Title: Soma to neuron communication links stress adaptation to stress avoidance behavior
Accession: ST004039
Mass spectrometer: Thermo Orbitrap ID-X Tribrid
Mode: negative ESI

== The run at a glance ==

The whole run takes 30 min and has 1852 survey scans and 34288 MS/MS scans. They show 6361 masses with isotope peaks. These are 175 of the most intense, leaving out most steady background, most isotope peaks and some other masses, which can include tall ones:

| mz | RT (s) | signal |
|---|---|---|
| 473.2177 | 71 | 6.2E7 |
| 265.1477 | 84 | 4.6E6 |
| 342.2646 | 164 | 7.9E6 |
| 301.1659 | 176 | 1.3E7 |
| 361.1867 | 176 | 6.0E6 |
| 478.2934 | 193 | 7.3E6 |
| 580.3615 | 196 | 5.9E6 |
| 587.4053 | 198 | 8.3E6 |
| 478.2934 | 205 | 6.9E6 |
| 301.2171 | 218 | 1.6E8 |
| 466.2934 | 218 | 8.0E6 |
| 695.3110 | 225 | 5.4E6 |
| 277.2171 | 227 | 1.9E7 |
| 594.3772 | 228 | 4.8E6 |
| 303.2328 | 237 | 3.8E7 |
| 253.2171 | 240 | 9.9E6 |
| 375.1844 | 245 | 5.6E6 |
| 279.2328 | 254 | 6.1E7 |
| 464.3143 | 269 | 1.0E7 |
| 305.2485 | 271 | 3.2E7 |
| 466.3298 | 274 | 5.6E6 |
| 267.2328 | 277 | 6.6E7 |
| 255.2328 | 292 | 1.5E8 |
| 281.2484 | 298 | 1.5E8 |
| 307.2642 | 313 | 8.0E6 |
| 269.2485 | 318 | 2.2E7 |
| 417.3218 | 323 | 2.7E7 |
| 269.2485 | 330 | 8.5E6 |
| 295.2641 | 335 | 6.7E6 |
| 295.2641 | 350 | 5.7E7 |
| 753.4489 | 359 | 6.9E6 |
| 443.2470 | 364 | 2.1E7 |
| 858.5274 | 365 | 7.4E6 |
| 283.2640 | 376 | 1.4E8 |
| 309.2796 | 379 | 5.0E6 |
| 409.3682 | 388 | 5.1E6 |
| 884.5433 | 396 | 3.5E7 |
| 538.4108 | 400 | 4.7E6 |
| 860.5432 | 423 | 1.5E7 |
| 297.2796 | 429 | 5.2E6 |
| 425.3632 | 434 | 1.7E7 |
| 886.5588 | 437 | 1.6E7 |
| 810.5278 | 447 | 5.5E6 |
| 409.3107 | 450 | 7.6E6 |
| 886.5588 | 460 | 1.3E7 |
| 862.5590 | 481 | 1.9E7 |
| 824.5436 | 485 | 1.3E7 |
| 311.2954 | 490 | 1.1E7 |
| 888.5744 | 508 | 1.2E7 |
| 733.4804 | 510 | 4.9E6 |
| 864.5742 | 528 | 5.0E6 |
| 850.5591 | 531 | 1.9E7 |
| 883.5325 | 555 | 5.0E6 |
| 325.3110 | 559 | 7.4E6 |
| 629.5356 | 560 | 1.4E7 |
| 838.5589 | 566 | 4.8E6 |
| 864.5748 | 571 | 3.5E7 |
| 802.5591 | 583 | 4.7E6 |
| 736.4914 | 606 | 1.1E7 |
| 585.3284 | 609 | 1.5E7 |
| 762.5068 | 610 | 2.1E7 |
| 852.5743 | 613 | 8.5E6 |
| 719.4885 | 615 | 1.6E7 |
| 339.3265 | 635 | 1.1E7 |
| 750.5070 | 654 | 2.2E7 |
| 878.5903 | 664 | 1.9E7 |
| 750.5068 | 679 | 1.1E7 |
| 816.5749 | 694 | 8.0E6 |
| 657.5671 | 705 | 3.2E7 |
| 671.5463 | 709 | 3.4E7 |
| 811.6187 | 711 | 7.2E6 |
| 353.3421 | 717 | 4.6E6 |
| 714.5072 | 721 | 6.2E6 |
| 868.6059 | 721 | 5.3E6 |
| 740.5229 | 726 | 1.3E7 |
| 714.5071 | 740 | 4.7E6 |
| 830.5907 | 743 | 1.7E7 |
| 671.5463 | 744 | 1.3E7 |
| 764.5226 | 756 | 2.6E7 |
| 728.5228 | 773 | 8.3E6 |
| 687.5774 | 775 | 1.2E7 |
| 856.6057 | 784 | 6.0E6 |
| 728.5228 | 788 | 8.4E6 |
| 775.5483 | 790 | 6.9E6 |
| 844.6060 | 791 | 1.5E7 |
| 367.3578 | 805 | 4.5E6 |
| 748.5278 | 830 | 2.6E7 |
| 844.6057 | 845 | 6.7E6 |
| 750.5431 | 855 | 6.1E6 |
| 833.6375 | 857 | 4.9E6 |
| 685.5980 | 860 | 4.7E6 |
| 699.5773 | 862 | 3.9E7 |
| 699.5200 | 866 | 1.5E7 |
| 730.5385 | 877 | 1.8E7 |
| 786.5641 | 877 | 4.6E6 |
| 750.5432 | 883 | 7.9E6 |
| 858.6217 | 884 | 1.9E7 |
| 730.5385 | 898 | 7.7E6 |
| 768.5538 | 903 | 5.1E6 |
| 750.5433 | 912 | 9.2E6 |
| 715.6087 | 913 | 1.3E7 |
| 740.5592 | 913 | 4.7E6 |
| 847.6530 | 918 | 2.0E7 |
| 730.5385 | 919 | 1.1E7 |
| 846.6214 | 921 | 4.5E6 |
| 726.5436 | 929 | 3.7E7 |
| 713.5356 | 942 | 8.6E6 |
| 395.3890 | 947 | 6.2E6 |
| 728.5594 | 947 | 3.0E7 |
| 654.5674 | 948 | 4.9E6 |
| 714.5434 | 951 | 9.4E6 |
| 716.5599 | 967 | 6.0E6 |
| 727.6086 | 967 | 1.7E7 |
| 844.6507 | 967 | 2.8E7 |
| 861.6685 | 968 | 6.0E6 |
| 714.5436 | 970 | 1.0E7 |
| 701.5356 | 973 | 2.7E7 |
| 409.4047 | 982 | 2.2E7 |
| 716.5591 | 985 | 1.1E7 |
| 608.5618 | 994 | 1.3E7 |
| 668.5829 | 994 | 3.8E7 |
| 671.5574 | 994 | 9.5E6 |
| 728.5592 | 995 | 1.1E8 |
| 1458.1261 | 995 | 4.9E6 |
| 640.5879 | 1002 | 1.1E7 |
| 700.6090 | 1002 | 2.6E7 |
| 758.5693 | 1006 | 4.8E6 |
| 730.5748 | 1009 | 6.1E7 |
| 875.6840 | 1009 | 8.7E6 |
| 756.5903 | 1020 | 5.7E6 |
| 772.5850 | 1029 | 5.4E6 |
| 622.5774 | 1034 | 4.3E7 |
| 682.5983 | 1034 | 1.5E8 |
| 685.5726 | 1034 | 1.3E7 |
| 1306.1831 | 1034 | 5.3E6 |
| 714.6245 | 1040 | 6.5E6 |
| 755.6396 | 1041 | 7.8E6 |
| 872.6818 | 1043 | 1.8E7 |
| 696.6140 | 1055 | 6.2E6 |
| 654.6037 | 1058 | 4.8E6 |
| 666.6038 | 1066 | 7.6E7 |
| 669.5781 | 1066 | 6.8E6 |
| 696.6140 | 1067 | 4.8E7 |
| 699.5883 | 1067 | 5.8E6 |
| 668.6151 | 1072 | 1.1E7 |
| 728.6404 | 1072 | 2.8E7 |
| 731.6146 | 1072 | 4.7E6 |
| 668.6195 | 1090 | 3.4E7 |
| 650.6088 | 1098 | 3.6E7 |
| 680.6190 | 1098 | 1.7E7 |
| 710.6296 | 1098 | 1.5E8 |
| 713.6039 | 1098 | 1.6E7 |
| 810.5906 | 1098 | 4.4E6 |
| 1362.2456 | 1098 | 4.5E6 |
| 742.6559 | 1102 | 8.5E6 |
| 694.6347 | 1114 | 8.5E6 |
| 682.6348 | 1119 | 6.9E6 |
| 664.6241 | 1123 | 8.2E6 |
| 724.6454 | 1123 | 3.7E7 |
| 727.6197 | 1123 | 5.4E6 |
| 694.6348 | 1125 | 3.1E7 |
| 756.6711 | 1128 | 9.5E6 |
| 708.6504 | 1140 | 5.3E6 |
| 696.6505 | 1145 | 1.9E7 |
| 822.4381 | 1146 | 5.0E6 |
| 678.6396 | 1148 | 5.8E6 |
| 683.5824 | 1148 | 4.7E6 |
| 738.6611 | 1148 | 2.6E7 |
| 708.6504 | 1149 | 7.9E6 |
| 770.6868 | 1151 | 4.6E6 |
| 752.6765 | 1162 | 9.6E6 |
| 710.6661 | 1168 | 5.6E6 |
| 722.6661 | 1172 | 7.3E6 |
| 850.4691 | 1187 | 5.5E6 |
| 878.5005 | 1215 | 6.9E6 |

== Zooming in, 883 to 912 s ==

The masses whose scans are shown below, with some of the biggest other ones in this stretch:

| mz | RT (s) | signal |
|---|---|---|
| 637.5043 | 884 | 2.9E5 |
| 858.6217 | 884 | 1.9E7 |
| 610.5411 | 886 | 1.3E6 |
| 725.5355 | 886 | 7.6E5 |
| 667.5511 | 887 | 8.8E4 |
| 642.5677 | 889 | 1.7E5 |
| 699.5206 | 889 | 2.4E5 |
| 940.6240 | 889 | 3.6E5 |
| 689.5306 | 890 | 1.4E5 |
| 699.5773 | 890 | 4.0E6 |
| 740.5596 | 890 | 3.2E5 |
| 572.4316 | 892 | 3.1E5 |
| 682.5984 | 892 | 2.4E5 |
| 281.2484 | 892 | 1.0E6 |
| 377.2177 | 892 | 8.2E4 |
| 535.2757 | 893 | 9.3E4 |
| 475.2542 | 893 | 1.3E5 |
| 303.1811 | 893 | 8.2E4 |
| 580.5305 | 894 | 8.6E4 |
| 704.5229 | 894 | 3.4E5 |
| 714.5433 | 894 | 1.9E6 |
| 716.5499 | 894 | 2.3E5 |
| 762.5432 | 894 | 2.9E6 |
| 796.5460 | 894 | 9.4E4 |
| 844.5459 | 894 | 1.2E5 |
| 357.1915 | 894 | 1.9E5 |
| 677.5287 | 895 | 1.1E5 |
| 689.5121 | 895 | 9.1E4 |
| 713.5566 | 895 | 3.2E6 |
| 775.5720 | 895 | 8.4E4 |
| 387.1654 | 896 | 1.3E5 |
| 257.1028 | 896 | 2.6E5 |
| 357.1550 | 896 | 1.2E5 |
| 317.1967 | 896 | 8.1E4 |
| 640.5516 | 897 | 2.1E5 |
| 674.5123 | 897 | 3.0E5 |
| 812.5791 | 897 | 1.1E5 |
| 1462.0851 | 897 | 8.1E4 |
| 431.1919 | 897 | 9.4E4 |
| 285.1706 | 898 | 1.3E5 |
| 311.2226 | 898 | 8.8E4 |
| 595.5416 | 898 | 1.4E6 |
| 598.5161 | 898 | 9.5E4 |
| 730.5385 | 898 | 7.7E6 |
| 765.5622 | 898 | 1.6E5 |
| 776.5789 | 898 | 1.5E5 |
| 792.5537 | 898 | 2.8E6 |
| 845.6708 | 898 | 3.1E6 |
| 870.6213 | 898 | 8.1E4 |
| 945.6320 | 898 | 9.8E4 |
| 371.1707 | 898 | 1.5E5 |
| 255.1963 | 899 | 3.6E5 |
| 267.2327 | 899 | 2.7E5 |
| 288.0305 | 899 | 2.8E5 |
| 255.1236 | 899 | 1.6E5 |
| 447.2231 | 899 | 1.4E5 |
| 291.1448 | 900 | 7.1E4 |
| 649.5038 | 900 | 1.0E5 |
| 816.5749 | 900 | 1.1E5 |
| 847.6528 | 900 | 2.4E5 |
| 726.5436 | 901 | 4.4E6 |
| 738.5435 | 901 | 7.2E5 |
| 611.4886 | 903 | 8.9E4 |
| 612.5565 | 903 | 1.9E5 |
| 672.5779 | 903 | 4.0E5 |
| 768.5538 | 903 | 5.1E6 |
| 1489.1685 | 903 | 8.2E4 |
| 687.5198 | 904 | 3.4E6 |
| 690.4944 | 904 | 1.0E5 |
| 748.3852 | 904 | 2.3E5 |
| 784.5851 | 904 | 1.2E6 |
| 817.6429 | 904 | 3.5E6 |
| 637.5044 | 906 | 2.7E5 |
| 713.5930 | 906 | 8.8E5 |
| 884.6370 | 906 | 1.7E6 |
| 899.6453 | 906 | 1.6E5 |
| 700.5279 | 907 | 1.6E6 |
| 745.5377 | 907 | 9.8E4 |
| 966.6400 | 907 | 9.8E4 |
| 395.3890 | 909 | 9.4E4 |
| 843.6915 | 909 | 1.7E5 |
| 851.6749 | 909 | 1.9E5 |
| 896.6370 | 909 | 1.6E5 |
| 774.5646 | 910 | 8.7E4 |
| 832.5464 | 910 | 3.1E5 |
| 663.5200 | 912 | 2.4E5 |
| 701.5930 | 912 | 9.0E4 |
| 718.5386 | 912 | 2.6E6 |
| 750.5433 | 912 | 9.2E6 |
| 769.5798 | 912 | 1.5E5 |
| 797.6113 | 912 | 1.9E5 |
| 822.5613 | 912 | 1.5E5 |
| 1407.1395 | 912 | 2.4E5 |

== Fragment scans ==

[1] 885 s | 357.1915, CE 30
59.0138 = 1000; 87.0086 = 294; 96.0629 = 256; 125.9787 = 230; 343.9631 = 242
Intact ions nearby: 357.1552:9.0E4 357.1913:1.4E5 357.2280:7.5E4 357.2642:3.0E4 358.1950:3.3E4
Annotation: Best ion formula, uncertain: C18H29O7-. Confidence 0.86. The spectrum may be mixed.
Peak formulas, by exact mass:
- 87.0086 = C3H3O3-
- 59.0138 = C2H3O2-

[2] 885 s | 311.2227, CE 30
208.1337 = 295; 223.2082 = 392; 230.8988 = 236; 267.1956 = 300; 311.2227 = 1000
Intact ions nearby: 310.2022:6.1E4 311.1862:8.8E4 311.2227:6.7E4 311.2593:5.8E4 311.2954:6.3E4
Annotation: Best ion formula, uncertain: C18H31O4-. This scan alone may not settle the call. The spectrum may be mixed.

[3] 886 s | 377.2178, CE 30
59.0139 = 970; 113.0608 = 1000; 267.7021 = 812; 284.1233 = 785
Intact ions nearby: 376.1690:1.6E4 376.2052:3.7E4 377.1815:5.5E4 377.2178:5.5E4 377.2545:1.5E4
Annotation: Best ion formula, uncertain: C18H33O8-. This scan alone may not settle the call. Confidence 0.86. The spectrum may be mixed.
Peak formulas, by exact mass:
- 113.0608 = C6H9O2-
- 59.0139 = C2H3O2-

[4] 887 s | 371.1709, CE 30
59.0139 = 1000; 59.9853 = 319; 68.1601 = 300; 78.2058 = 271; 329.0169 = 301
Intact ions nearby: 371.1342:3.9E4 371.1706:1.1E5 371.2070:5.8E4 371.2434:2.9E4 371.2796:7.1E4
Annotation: Best ion formula, uncertain: C18H27O8-. Confidence 0.64. The spectrum may be mixed.
Peak formulas, by exact mass:
- 59.0139 = C2H3O2-

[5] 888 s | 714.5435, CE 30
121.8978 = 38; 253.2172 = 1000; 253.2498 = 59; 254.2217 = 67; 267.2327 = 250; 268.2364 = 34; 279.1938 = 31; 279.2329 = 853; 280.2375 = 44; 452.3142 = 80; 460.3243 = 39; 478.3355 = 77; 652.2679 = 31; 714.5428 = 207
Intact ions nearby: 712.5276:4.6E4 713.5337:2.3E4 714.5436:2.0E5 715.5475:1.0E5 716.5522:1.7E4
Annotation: Ion C40H77NO7P-, likely [M-H]- of C40H78NO7P; structure open. Confidence 0.98. Class: Glycerophospholipids.
Peak formulas, by exact mass:
- 714.5428 = precursor
- 452.3142 = C22H47NO6P-
- 279.2329 = C18H31O2-
- 267.2327 = C17H31O2-
- 253.2172 = C16H29O2-

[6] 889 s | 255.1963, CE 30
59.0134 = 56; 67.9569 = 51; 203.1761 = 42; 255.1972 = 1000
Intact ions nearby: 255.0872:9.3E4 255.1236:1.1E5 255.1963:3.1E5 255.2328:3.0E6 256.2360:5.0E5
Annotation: Best ion formula, uncertain: C15H27O3-. The spectrum may be mixed.

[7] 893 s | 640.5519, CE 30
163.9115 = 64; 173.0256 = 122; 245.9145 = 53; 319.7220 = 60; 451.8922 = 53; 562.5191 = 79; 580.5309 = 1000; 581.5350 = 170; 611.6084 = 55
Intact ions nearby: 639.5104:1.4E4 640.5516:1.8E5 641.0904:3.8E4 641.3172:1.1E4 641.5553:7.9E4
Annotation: Tentatively the lipid Cer 36:1;O3 (C36H71NO4, [M+CH3COO]-). This scan alone may not settle the call. Confidence 0.67.
Peak formulas, by exact mass:
- 580.5309 = C36H70NO4- (C2H4O2 lost)
- 562.5191 = C36H68NO3- (C2H6O3 lost)

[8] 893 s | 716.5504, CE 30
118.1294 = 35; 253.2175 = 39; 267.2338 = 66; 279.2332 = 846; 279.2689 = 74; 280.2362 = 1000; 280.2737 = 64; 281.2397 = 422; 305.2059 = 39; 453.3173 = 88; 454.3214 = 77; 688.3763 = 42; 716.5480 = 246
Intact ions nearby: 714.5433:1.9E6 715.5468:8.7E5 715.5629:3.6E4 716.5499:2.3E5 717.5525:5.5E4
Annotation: Ion formula C40H77NO7P-; adduct and structure open. Confidence 0.97. Class: Glycerophospholipids. What was isolated is the M+2 isotope of that ion.

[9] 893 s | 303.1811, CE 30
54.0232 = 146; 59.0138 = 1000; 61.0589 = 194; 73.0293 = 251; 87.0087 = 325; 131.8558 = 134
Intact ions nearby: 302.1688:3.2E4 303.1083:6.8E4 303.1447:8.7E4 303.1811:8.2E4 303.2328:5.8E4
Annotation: Best ion formula, uncertain: C15H27O6-. Confidence 0.71. The spectrum may be mixed.
Peak formulas, by exact mass:
- 87.0087 = C3H3O3-
- 73.0293 = C3H5O2-
- 59.0138 = C2H3O2-

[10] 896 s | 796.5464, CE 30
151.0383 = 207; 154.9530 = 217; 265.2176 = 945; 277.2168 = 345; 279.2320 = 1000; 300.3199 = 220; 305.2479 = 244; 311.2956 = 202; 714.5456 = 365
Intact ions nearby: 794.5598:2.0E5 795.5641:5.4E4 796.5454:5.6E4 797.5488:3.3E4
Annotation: Best ion formula, uncertain: C44H79NO9P-. Another ion of the same compound would help confirm this. Confidence 0.57.
Peak formulas, by exact mass:
- 714.5456 = C40H77NO7P- (C4H2O2 lost)
- 311.2956 = C20H39O2-
- 305.2479 = C20H33O2-
- 279.2320 = C18H31O2-
- 277.2168 = C18H29O2-
- 265.2176 = C17H29O2-

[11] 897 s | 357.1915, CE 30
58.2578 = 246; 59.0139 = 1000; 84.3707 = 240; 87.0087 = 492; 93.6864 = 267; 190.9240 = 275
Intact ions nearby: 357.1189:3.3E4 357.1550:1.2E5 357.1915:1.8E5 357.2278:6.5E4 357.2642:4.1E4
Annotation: Best ion formula, uncertain: C18H29O7-. Confidence 0.89. The spectrum may be mixed.
Peak formulas, by exact mass:
- 87.0087 = C3H3O3-
- 59.0139 = C2H3O2-

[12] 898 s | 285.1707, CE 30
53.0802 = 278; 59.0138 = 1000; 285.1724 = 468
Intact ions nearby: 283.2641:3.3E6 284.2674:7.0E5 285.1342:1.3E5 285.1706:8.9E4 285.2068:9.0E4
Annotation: Ion formula C15H25O5-; adduct and structure open. This scan alone may not settle the call. Confidence 0.96. The spectrum may be mixed.
Peak formulas, by exact mass:
- 285.1724 = precursor
- 59.0138 = C2H3O2-

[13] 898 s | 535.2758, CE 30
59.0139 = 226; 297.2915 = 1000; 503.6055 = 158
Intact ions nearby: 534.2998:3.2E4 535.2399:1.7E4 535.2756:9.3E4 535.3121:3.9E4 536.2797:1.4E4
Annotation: Best ion formula, uncertain: C25H43O12-. Another ion of the same compound would help confirm this.

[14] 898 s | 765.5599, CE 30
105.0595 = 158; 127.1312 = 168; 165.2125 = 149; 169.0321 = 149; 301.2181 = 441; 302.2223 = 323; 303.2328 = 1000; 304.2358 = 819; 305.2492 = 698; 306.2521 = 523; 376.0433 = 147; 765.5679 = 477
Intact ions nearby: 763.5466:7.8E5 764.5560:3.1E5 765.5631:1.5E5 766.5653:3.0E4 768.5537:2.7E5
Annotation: Ion formula C44H79NO7P-; adduct and structure open. What was isolated is the M+1 isotope of that ion.

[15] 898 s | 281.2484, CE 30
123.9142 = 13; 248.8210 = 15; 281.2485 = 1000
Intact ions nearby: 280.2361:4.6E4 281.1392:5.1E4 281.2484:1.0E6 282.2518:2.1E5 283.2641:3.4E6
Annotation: Ion formula C18H33O2-; adduct and structure open. Possibly formed in the source.

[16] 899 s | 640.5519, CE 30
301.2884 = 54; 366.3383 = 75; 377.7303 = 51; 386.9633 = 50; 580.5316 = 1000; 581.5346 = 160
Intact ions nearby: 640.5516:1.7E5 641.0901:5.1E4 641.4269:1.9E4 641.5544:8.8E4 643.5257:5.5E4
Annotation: Probably Cer 36:1;O3, C36H71NO4, as [M+CH3COO]-. Confidence 0.75.
Peak formulas, by exact mass:
- 580.5316 = C36H70NO4- (C2H4O2 lost)
- 366.3383 = C23H44NO2-

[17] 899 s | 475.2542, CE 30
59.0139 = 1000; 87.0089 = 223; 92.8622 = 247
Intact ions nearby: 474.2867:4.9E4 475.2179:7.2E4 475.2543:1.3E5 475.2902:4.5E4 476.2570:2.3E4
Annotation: Ion formula C23H39O10-; adduct and structure open. This scan alone may not settle the call. Confidence 0.92.
Peak formulas, by exact mass:
- 87.0089 = C3H3O3-
- 59.0139 = C2H3O2-

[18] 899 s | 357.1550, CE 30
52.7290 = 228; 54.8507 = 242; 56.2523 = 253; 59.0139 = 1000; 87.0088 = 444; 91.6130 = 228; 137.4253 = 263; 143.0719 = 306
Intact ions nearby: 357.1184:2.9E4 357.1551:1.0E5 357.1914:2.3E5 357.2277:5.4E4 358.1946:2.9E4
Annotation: Ion formula C17H25O8-; adduct and structure open. Confidence 0.96. The spectrum may be mixed.
Peak formulas, by exact mass:
- 143.0719 = C7H11O3-
- 87.0088 = C3H3O3-
- 59.0139 = C2H3O2-

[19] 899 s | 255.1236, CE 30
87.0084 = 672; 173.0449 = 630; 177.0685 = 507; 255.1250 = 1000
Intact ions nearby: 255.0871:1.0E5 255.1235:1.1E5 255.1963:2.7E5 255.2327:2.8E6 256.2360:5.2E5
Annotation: Best ion formula, uncertain: C13H19O5-. Confidence 0.64. The spectrum may be mixed.
Peak formulas, by exact mass:
- 255.1250 = precursor
- 173.0449 = C7H9O5- (C6H10 lost)
- 87.0084 = C3H3O3- (C10H16O2 lost)

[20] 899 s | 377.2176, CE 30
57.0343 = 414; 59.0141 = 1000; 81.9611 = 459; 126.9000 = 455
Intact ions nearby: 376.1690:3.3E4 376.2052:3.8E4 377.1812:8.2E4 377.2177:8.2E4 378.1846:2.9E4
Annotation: Best ion formula, uncertain: C18H33O8-. Confidence 0.89. The spectrum may be mixed.
Peak formulas, by exact mass:
- 59.0141 = C2H3O2-
- 57.0343 = C3H5O-

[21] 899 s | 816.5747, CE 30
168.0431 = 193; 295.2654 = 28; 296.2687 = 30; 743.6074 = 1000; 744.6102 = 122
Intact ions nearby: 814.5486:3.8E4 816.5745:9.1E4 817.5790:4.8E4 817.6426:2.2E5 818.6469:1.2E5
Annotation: Ion formula C44H83NO10P-; adduct and structure open. This scan alone may not settle the call.

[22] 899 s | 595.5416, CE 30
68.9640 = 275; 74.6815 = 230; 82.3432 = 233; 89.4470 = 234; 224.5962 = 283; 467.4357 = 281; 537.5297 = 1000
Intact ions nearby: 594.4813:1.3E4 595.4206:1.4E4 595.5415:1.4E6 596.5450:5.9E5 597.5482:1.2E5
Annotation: Ion formula C36H71N2O4-; adduct and structure open. This scan alone may not settle the call.

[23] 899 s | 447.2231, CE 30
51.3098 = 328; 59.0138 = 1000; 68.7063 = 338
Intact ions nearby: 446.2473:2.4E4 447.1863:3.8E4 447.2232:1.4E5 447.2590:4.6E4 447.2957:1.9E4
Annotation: Ion formula C21H35O10-; adduct and structure open. This scan alone may not settle the call. Confidence 0.97.
Peak formulas, by exact mass:
- 59.0138 = C2H3O2-

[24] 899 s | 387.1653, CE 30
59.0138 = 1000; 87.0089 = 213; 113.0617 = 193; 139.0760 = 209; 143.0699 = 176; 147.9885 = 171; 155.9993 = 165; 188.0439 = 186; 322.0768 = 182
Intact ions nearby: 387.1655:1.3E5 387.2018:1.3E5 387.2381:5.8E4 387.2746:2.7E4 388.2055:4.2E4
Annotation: Ion formula C18H27O9-; adduct and structure open. This scan alone may not settle the call. Confidence 0.97. The spectrum may be mixed.
Peak formulas, by exact mass:
- 139.0760 = C8H11O2-
- 113.0617 = C6H9O2-
- 87.0089 = C3H3O3-
- 59.0138 = C2H3O2-

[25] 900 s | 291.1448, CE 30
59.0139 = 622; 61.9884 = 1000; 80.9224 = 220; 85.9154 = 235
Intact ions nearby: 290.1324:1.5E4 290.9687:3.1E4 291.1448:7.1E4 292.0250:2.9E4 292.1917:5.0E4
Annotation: Ion formula C13H23O7-; adduct and structure open. Another ion of the same compound would help confirm this. Some main peaks are unassigned, so the spectrum may be mixed.

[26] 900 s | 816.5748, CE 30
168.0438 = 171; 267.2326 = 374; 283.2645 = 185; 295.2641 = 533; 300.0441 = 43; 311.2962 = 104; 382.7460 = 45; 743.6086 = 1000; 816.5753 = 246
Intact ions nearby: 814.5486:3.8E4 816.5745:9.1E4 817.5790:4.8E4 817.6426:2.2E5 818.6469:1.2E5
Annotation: Ion formula C44H83NO10P-; adduct and structure open. Confidence 0.96. Class: Glycerophospholipids.
Peak formulas, by exact mass:
- 816.5753 = precursor
- 311.2962 = C20H39O2-
- 295.2641 = C19H35O2-
- 283.2645 = C18H35O2-
- 267.2326 = C17H31O2-
- 168.0438 = C4H11NO4P-

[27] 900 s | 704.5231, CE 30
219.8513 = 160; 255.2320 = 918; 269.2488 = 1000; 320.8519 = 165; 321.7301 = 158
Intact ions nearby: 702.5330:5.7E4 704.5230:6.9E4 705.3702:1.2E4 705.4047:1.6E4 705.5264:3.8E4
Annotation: Probably PE 33:0, C38H76NO8P, as [M-H]-. Confidence 0.72.
Peak formulas, by exact mass:
- 269.2488 = C17H33O2-
- 255.2320 = C16H31O2-

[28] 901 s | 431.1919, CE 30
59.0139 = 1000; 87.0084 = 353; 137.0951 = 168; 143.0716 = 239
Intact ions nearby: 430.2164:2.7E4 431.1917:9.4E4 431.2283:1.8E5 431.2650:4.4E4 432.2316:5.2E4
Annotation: Best ion formula, uncertain: C20H31O10-. Confidence 0.69. The spectrum may be mixed.
Peak formulas, by exact mass:
- 143.0716 = C7H11O3-
- 87.0084 = C3H3O3-
- 59.0139 = C2H3O2-

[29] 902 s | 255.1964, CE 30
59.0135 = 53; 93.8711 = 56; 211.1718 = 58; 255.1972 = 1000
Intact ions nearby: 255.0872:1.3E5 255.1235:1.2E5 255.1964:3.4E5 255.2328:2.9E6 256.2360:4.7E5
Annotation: Best ion formula, uncertain: C15H27O3-. The spectrum may be mixed.

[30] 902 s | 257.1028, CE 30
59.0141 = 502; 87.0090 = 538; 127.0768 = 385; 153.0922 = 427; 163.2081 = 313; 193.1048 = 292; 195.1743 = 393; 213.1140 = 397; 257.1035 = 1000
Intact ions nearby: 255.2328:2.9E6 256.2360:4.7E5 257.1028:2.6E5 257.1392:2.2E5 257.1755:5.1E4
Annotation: Best ion formula, uncertain: C12H17O6-. Confidence 0.65. The spectrum may be mixed.
Peak formulas, by exact mass:
- 257.1035 = precursor
- 213.1140 = C11H17O4- (CO2 lost)
- 153.0922 = C9H13O2- (C3H4O4 lost)
- 127.0768 = C7H11O2- (C5H6O4 lost)
- 87.0090 = C3H3O3- (C9H14O3 lost)
- 59.0141 = C2H3O2- (C10H14O4 lost)

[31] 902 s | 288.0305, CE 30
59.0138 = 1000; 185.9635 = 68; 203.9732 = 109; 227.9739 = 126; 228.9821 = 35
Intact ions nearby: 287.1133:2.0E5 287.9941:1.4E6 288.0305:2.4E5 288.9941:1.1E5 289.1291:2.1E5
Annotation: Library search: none. Ranked ion formulas (unconfirmed): C11H12Cl2N3O2- 0.57. If right, neutral C11H13Cl2N3O2, [M-H]-. If C11H12Cl2N3O2-: assigned product ions: 227.9739 C8H4Cl2N3O-, 203.9732 C6H4Cl2N3O-, 185.9635 C6H2Cl2N3-, 59.0138 C2H3O2-. The spectrum may be mixed.

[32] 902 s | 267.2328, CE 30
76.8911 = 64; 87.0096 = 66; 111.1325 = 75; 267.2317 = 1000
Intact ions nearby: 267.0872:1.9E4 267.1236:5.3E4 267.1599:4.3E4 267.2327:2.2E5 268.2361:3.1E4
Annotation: Best ion formula, uncertain: C17H31O2-. Another ion of the same compound would help confirm this.

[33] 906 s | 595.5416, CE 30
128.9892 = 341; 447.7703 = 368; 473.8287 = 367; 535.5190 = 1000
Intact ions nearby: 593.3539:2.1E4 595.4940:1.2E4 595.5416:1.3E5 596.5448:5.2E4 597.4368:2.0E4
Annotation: Ion formula C36H71N2O4-; adduct and structure open. This scan alone may not settle the call. Some main peaks are unassigned, so the spectrum may be mixed.

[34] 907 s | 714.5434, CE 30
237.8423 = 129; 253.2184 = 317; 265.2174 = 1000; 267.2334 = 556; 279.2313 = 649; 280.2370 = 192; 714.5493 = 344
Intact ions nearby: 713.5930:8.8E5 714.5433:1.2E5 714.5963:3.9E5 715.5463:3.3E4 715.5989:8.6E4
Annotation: Ion C40H77NO7P-, likely [M-H]- of C40H78NO7P; structure open. Confidence 0.74. Class: Glycerophospholipids. The spectrum may be mixed.
Peak formulas, by exact mass:
- 714.5493 = precursor
- 267.2334 = C17H31O2-
- 265.2174 = C17H29O2-

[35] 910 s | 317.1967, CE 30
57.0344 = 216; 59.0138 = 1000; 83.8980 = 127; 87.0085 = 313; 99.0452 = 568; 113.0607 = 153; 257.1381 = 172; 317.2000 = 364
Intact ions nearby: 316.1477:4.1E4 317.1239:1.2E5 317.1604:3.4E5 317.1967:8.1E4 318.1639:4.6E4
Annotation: Ion formula C16H29O6-; adduct and structure open. Confidence 0.98.
Peak formulas, by exact mass:
- 317.2000 = precursor
- 113.0607 = C6H9O2-
- 99.0452 = C5H7O2-
- 87.0085 = C3H3O3-
- 59.0138 = C2H3O2-
- 57.0344 = C3H5O-

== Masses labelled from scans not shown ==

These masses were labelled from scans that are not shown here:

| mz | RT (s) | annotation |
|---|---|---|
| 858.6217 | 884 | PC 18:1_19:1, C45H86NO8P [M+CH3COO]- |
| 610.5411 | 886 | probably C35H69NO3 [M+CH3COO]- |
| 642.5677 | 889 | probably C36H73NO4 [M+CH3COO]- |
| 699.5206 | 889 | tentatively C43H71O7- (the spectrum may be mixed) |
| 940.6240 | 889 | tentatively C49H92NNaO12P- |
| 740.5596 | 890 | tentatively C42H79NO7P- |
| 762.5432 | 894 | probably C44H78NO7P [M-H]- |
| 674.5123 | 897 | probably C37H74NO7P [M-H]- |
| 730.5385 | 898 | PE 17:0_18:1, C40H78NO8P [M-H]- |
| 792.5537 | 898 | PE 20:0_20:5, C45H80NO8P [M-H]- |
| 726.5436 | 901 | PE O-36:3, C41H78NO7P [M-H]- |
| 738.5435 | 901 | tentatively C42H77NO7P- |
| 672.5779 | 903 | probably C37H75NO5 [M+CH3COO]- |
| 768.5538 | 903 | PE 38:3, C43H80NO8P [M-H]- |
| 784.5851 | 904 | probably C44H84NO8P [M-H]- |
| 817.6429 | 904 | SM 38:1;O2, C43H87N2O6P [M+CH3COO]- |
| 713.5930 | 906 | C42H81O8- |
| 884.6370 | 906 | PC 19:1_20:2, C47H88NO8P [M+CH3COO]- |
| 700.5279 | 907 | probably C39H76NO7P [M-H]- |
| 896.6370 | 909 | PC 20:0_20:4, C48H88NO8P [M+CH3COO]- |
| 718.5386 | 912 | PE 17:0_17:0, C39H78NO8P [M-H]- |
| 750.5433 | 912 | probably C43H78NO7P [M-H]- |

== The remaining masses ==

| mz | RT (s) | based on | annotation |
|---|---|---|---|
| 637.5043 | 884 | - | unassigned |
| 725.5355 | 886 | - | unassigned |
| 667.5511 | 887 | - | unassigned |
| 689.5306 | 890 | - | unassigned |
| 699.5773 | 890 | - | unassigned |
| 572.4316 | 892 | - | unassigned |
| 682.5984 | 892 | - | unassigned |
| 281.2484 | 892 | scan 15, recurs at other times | probably C18H33O2- (perhaps background, or a peak's tail) |
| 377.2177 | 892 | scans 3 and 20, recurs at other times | tentatively C18H33O8- (the spectrum may be mixed) (perhaps background, or a peak's tail) |
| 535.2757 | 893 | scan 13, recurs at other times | tentatively C25H43O12- (perhaps background, or a peak's tail) |
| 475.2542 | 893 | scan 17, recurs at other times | probably C23H39O10- (perhaps background, or a peak's tail) |
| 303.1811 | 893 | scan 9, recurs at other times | tentatively C15H27O6- (the spectrum may be mixed) (perhaps background, or a peak's tail) |
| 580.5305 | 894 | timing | probably [M-H]- of the molecule that gives 640.5516 (likely Cer 36:1;O3) |
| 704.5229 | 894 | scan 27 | likely PE 33:0, C38H76NO8P [M-H]- |
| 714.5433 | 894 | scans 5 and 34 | probably C40H78NO7P [M-H]- |
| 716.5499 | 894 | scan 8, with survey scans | probably an isotope peak of 713.5566 |
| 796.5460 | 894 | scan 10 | tentatively C44H79NO9P- |
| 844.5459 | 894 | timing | probably [M-H+CH3COONa]- of the molecule that gives 762.5432 (C44H78NO7P) |
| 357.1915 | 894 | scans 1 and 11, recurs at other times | tentatively C18H29O7- (the spectrum may be mixed) (perhaps background, or a peak's tail) |
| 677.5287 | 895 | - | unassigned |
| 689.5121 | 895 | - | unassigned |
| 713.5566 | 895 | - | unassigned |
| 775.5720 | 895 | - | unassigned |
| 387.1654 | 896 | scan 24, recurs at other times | probably C18H27O9- (the spectrum may be mixed) (perhaps background, or a peak's tail) |
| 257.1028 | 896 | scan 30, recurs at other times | tentatively C12H17O6- (the spectrum may be mixed) (perhaps background, or a peak's tail) |
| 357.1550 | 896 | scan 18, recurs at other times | C17H25O8- (the spectrum may be mixed) (perhaps background, or a peak's tail) |
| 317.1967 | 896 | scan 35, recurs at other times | C16H29O6- (perhaps background, or a peak's tail) |
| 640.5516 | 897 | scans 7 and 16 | likely Cer 36:1;O3, C36H71NO4 [M+CH3COO]- |
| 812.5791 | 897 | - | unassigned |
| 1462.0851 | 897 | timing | probably [2M-H]- of the molecule that gives 730.5385 (PE 17:0_18:1) |
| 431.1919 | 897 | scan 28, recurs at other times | tentatively C20H31O10- (the spectrum may be mixed) (perhaps background, or a peak's tail) |
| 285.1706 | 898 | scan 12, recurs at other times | probably C15H25O5- (the spectrum may be mixed) (perhaps background, or a peak's tail) |
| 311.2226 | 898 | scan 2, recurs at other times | tentatively C18H31O4- (the spectrum may be mixed) (perhaps background, or a peak's tail) |
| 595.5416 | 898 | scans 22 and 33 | probably C36H71N2O4- |
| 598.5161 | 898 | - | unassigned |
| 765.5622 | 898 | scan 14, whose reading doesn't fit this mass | unassigned |
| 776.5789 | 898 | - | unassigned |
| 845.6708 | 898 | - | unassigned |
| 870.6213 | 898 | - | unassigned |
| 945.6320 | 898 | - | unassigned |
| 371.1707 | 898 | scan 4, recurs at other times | tentatively C18H27O8- (the spectrum may be mixed) (perhaps background, or a peak's tail) |
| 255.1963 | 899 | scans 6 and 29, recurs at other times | tentatively C15H27O3- (the spectrum may be mixed) (perhaps background, or a peak's tail) |
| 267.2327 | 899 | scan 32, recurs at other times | tentatively C17H31O2- (perhaps background, or a peak's tail) |
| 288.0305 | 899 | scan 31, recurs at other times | unassigned (perhaps background, or a peak's tail) |
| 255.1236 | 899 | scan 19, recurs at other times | tentatively C13H19O5- (the spectrum may be mixed) (perhaps background, or a peak's tail) |
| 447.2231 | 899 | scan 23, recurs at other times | probably C21H35O10- (perhaps background, or a peak's tail) |
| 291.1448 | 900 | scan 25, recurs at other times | probably C13H23O7- (the spectrum may be mixed) (perhaps background, or a peak's tail) |
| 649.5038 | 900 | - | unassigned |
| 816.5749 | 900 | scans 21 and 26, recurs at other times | probably C44H83NO10P- (perhaps background, or a peak's tail) |
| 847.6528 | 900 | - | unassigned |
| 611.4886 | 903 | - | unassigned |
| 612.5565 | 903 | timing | probably [M-H]- of the molecule that gives 672.5779 (C37H75NO5) |
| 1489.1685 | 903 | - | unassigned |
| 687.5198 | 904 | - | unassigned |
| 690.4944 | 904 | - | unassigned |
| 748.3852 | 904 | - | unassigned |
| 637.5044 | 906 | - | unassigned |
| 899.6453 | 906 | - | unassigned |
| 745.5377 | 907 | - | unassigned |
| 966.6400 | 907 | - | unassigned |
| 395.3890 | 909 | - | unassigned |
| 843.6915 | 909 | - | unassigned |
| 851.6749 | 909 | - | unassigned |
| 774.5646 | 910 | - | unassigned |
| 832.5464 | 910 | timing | probably [M-H+CH3COONa]- of the molecule that gives 750.5433 (C43H78NO7P) |
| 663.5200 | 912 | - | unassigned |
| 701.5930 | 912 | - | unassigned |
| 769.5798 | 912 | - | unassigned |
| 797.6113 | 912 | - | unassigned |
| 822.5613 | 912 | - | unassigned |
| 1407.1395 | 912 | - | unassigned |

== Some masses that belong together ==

- At 894 s, 2 masses probably come from one molecule, C44H78NO7P: 762.5432 [M-H]- and 844.5459 [M-H+CH3COONa]-.
- At 897 s, 2 masses probably come from one molecule, likely Cer 36:1;O3 (C36H71NO4): 640.5516 [M+CH3COO]- and 580.5305 [M-H]-.
- At 898 s, 2 masses probably come from one molecule, PE 17:0_18:1 (C40H78NO8P): 730.5385 [M-H]- and 1462.0851 [2M-H]-.
- At 903 s, 2 masses probably come from one molecule, C37H75NO5: 672.5779 [M+CH3COO]- and 612.5565 [M-H]-.
- At 912 s, 2 masses probably come from one molecule, C43H78NO7P: 750.5433 [M-H]- and 832.5464 [M-H+CH3COONa]-.